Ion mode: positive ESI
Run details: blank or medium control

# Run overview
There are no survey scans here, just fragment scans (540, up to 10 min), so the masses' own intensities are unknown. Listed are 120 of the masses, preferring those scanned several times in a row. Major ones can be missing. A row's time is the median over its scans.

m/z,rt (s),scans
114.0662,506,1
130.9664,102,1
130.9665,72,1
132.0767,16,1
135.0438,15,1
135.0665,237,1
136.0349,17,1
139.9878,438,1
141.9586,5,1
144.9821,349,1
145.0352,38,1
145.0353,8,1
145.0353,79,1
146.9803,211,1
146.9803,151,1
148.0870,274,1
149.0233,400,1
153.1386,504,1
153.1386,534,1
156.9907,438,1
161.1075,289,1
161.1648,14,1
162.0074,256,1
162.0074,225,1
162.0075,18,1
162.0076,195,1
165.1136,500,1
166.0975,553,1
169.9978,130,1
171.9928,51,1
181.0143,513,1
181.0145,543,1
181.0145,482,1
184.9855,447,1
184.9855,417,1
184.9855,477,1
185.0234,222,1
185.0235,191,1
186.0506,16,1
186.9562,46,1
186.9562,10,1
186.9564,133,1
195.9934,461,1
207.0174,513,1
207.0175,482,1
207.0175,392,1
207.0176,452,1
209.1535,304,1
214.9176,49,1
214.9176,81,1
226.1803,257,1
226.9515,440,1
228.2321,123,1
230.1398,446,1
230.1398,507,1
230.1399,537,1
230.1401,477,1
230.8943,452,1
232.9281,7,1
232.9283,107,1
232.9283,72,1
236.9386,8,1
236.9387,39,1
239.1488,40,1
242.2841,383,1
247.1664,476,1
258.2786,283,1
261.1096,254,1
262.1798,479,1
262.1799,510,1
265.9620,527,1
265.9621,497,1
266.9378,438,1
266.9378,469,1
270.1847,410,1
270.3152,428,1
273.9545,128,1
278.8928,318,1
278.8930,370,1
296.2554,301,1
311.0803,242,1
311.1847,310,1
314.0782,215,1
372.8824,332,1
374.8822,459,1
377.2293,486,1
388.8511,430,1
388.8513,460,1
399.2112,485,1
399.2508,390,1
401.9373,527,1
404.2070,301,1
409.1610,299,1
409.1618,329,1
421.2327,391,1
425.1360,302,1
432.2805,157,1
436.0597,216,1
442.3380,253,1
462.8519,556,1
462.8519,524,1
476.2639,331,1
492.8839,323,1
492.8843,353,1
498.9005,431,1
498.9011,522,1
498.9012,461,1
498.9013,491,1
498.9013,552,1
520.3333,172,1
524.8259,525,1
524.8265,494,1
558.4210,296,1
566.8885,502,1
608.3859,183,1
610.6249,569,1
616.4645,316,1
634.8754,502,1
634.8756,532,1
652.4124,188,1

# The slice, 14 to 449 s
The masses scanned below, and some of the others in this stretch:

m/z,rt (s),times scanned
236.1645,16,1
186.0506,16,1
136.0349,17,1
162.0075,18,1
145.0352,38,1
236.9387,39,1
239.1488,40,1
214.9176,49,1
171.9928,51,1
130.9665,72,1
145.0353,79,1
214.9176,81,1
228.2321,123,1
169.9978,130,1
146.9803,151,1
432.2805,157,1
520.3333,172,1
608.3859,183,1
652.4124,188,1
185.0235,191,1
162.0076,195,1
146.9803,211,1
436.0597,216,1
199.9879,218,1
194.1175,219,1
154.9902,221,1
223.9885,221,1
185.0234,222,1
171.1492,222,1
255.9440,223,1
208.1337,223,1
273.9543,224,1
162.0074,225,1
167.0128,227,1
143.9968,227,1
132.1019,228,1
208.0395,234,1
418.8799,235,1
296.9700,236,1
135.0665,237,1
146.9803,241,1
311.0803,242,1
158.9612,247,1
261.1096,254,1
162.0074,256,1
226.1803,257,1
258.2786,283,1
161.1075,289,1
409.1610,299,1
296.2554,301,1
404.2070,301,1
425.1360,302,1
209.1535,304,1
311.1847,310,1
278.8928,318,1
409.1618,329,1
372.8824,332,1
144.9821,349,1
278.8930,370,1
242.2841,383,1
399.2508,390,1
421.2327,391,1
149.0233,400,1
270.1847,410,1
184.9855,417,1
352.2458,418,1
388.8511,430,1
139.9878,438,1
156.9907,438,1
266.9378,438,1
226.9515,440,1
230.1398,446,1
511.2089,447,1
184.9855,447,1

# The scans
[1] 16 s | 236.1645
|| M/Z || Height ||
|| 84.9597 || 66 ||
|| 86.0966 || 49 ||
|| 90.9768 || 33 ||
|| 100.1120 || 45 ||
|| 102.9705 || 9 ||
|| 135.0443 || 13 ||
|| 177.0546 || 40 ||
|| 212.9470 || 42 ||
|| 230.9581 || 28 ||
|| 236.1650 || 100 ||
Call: Best ion formula, uncertain: C14H22NO2+. The call may need more than this one scan.

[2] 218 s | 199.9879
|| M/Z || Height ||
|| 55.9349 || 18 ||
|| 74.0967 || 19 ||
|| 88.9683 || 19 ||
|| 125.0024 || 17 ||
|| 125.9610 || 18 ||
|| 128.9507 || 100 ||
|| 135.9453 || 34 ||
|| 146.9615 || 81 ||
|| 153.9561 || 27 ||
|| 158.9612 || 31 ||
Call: Reads as inorganic or metal-containing ion. Estimated probability 0.80.

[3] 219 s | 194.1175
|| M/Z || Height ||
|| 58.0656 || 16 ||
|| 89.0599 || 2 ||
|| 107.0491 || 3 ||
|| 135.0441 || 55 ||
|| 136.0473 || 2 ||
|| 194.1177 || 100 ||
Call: Tentatively (4-carboxyphenyl)methyl-trimethylazanium, C[N+](C)(C)Cc1ccc(C(=O)O)cc1 (C11H16NO2, [M]+). Estimated probability 0.58.
Ranked candidates for C11H16NO2 [M]+:
(4-carboxyphenyl)methyl-trimethylazanium, C[N+](C)(C)Cc1ccc(C(=O)O)cc1 (58%)
(3-carboxyphenyl)methyl-trimethylazanium, C[N+](C)(C)Cc1cccc(C(=O)O)c1 (6%)
other (36%)
Peak assignments:
58.0656 = C3H8N+
107.0491 = C7H7O+
135.0441 = C8H7O2+
194.1177 = precursor

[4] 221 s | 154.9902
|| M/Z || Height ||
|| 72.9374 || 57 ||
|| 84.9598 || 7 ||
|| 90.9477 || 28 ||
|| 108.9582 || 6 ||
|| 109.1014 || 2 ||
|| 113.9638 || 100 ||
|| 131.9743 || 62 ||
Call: Reads as inorganic or metal-containing ion. Estimated probability 0.80.

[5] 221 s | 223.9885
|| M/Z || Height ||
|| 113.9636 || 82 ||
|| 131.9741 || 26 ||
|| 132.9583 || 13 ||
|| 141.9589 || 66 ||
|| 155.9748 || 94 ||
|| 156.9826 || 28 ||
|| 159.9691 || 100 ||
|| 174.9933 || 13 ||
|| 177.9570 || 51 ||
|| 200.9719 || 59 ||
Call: Reads as inorganic or metal-containing ion. Estimated probability 0.80.

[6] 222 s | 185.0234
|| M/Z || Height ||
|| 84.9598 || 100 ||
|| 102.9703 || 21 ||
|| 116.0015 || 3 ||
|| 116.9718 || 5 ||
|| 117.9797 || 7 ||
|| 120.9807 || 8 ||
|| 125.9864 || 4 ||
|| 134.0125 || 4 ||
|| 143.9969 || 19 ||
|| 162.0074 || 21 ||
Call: Likely calcium adduct ion: CaC5H9N2O3+. Estimated probability 0.93.

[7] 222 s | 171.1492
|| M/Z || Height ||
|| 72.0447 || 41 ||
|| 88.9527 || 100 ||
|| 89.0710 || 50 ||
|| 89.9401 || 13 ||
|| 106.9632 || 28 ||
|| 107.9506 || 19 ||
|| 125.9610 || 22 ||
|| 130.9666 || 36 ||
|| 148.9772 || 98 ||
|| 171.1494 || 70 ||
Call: Ion formula C9H19N2O+; adduct and structure open. A better scan would help confirm this. Some main peaks are unassigned, so the spectrum may be mixed.

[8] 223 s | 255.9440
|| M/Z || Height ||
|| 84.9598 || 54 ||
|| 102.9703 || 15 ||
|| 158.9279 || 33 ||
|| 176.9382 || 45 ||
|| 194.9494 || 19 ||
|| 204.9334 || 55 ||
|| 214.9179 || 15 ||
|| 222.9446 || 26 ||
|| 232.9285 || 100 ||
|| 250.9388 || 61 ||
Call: Reads as inorganic or metal-containing ion. Estimated probability 0.80.

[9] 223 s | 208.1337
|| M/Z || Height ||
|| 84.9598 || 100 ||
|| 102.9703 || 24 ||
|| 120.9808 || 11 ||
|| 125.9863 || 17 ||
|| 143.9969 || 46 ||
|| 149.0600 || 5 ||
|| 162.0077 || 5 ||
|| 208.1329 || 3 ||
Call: Best ion formula, uncertain: C12H18NO2+. Some main peaks are unassigned, so the spectrum may be mixed.

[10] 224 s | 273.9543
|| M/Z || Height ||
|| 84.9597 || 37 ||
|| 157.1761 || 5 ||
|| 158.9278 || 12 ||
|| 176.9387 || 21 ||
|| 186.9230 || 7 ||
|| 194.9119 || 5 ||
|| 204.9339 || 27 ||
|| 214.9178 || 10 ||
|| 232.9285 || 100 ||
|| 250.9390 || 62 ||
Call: Reads as inorganic or metal-containing ion. Estimated probability 0.80.

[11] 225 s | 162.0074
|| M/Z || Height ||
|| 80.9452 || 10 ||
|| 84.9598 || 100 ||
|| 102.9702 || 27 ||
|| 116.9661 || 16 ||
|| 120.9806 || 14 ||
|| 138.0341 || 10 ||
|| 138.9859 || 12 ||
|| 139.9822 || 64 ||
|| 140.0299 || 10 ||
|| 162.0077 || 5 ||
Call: Reads as inorganic or metal-containing ion. Estimated probability 0.80.

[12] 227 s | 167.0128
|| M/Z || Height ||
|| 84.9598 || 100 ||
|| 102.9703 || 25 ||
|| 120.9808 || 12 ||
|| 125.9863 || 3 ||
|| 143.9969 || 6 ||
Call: Reads as inorganic or metal-containing ion. Estimated probability 0.80.

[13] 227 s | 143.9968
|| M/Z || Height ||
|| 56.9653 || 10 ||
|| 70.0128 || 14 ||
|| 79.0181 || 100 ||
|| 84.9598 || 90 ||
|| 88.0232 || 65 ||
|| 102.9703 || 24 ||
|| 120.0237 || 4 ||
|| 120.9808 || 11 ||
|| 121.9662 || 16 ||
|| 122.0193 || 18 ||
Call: Reads as inorganic or metal-containing ion. A better scan would help confirm this. Estimated probability 0.78.

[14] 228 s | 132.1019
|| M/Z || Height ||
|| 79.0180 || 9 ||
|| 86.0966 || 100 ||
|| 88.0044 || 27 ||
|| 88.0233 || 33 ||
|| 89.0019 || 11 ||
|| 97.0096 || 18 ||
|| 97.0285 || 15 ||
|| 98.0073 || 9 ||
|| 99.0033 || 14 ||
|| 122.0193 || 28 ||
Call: C6H14NO2+; most likely C6H13NO2 as [M+H]+. No structure assigned. Some main peaks are unassigned, so the spectrum may be mixed.

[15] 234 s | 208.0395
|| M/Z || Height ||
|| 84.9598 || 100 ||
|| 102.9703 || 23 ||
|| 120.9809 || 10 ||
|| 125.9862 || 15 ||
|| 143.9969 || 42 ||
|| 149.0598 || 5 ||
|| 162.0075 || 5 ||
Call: Likely calcium adduct ion: CaC7H10N3O2+. Estimated probability 0.80.

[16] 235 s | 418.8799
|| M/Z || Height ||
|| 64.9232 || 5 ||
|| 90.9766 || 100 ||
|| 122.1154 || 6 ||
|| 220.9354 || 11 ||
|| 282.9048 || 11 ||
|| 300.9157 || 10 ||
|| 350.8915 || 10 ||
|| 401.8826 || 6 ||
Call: Reads as inorganic or metal-containing ion. Estimated probability 0.80.

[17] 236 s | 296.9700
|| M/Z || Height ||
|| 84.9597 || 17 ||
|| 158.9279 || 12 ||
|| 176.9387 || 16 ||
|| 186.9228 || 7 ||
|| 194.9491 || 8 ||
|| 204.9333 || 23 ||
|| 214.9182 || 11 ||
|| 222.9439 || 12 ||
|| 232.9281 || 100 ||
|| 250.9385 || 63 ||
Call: Reads as inorganic or metal-containing ion. Estimated probability 0.80.

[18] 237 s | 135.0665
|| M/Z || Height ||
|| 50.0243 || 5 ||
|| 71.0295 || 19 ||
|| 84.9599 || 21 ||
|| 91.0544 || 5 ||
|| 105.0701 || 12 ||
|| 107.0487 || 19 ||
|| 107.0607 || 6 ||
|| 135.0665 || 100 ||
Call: Best ion formula, uncertain: C6H7N4+. The call may need more than this one scan.

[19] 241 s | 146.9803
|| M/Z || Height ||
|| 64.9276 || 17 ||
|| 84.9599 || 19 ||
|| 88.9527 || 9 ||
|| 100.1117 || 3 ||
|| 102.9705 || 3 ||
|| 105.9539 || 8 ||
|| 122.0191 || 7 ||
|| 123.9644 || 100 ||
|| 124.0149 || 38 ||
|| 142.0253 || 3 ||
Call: Reads as inorganic or metal-containing ion. A better scan would help confirm this. Estimated probability 0.78.

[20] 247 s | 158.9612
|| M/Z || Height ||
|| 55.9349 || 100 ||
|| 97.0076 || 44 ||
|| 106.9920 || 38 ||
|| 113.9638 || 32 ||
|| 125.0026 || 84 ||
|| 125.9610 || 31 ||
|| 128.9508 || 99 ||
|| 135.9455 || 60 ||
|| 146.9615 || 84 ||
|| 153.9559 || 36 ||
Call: Reads as inorganic or metal-containing ion. Estimated probability 0.80.

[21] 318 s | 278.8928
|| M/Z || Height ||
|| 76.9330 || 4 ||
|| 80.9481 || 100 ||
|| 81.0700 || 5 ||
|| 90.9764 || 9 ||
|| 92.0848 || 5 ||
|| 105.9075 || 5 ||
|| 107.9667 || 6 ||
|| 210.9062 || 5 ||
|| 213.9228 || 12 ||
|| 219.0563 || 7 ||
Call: Reads as inorganic or metal-containing ion. Estimated probability 0.80.

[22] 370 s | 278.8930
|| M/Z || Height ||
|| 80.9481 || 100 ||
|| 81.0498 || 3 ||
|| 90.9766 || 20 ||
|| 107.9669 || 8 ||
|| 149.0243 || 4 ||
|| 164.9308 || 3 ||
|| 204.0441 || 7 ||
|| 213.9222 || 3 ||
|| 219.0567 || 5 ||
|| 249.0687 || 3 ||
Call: Reads as inorganic or metal-containing ion. Estimated probability 0.80.

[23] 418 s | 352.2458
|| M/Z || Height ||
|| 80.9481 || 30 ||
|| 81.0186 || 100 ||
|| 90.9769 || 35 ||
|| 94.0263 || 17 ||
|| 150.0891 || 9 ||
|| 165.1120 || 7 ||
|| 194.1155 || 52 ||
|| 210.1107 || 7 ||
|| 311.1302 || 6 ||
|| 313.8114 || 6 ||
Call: C18H35NNaO4+; most likely C18H35NO4 as [M+Na]+. No structure assigned. Estimated probability 0.74.
Ranked candidates for C18H35NO4 [M+Na]+:
CCCCCCCCC1OOC(CCCCCCCC(N)=O)O1 (in silico) (18%)
other (82%)
Peak assignments:
94.0263 = C3H5NNaO+
150.0891 = C7H13NNaO+
165.1120 = C7H17O4+
194.1155 = C9H17NNaO2+
210.1107 = C9H17NNaO3+

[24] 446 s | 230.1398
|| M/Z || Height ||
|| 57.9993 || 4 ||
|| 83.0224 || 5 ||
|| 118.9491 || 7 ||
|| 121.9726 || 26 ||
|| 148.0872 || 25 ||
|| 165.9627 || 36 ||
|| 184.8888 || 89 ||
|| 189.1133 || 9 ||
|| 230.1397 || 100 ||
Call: Best ion formula, uncertain: C12H16N5+. Another ion of the same compound would help confirm this. Some main peaks are unassigned, so the spectrum may be mixed.

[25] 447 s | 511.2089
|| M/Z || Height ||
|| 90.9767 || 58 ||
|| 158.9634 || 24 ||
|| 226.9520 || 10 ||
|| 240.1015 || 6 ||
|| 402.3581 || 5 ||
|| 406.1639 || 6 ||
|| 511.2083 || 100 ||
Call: Best ion formula, uncertain: C30H32NaO6+. A better scan would help confirm this.

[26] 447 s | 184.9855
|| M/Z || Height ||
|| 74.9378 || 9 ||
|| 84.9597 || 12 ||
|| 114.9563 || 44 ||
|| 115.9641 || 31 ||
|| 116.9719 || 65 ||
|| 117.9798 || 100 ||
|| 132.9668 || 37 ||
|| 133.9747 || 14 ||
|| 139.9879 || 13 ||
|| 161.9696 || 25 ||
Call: Reads as inorganic or metal-containing ion. Estimated probability 0.80.

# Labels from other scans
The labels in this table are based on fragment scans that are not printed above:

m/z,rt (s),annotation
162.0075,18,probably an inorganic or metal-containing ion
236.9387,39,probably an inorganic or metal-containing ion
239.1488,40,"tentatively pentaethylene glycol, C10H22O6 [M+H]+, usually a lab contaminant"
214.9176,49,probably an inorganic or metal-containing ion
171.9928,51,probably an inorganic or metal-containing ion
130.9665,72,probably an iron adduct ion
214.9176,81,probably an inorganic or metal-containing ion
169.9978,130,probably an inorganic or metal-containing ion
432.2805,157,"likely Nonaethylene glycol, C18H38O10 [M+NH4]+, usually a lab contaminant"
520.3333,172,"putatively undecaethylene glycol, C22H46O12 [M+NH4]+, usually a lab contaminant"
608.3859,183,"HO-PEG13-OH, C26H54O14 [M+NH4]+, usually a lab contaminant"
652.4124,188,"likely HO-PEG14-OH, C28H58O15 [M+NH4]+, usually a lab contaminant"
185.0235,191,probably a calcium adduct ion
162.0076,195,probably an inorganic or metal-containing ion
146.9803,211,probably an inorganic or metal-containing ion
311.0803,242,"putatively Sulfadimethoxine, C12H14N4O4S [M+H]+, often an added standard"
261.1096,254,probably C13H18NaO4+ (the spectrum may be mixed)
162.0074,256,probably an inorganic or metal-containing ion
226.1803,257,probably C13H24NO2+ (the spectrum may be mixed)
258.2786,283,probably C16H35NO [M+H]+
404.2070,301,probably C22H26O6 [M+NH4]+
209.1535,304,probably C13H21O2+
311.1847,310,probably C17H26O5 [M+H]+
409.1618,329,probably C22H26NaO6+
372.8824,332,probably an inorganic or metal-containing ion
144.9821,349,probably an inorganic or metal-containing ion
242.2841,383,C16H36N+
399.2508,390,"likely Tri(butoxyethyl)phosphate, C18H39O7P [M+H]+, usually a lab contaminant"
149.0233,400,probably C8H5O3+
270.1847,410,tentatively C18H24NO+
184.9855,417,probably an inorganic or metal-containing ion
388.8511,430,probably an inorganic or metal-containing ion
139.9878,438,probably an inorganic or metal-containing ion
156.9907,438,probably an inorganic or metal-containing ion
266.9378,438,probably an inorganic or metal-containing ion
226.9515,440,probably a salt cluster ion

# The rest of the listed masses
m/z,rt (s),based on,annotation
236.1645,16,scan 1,tentatively C14H22NO2+
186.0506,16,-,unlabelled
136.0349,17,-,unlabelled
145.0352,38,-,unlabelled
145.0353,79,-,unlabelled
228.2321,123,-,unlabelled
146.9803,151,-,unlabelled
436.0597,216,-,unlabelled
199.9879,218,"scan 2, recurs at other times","probably an inorganic or metal-containing ion (perhaps background, or a peak's tail)"
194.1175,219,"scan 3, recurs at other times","tentatively (4-carboxyphenyl)methyl-trimethylazanium, C11H16NO2 [M]+, usually a lab contaminant (perhaps background, or a peak's tail)"
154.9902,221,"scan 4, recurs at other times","probably an inorganic or metal-containing ion (perhaps background, or a peak's tail)"
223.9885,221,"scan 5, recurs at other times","probably an inorganic or metal-containing ion (perhaps background, or a peak's tail)"
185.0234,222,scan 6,probably a calcium adduct ion
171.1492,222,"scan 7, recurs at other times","probably C9H19N2O+ (the spectrum may be mixed) (perhaps background, or a peak's tail)"
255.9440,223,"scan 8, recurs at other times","probably an inorganic or metal-containing ion (perhaps background, or a peak's tail)"
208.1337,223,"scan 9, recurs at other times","tentatively C12H18NO2+ (the spectrum may be mixed) (perhaps background, or a peak's tail)"
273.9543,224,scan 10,probably an inorganic or metal-containing ion
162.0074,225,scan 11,probably an inorganic or metal-containing ion
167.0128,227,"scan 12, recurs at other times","probably an inorganic or metal-containing ion (perhaps background, or a peak's tail)"
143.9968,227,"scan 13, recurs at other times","probably an inorganic or metal-containing ion (perhaps background, or a peak's tail)"
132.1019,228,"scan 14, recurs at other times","probably C6H13NO2 [M+H]+ (the spectrum may be mixed) (perhaps background, or a peak's tail)"
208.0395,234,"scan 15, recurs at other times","probably a calcium adduct ion (perhaps background, or a peak's tail)"
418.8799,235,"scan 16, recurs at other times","probably an inorganic or metal-containing ion (perhaps background, or a peak's tail)"
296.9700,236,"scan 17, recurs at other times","probably an inorganic or metal-containing ion (perhaps background, or a peak's tail)"
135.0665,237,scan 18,tentatively C6H7N4+
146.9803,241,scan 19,probably an inorganic or metal-containing ion
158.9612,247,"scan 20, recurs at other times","probably an inorganic or metal-containing ion (perhaps background, or a peak's tail)"
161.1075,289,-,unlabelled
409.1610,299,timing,probably [M+Na]+ of the molecule that gives 404.2070 (C22H26O6)
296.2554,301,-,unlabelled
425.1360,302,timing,probably [M+K]+ of the molecule that gives 404.2070 (C22H26O6)
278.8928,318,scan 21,probably an inorganic or metal-containing ion
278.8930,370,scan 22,probably an inorganic or metal-containing ion
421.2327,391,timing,"probably [M+Na]+ of the molecule that gives 399.2508 (likely Tri(butoxyethyl)phosphate), usually a lab contaminant"
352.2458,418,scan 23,probably C18H35NO4 [M+Na]+
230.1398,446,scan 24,tentatively C12H16N5+ (the spectrum may be mixed)
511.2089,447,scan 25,tentatively C30H32NaO6+
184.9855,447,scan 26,probably an inorganic or metal-containing ion

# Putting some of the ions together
- At 301 s, 3 masses probably come from one molecule, C22H26O6: 404.2070 [M+NH4]+, 409.1610 [M+Na]+ and 425.1360 [M+K]+.
- At 390 s, 2 masses probably come from one molecule, likely Tri(butoxyethyl)phosphate (C18H39O7P), usually a lab contaminant: 399.2508 [M+H]+ and 421.2327 [M+Na]+.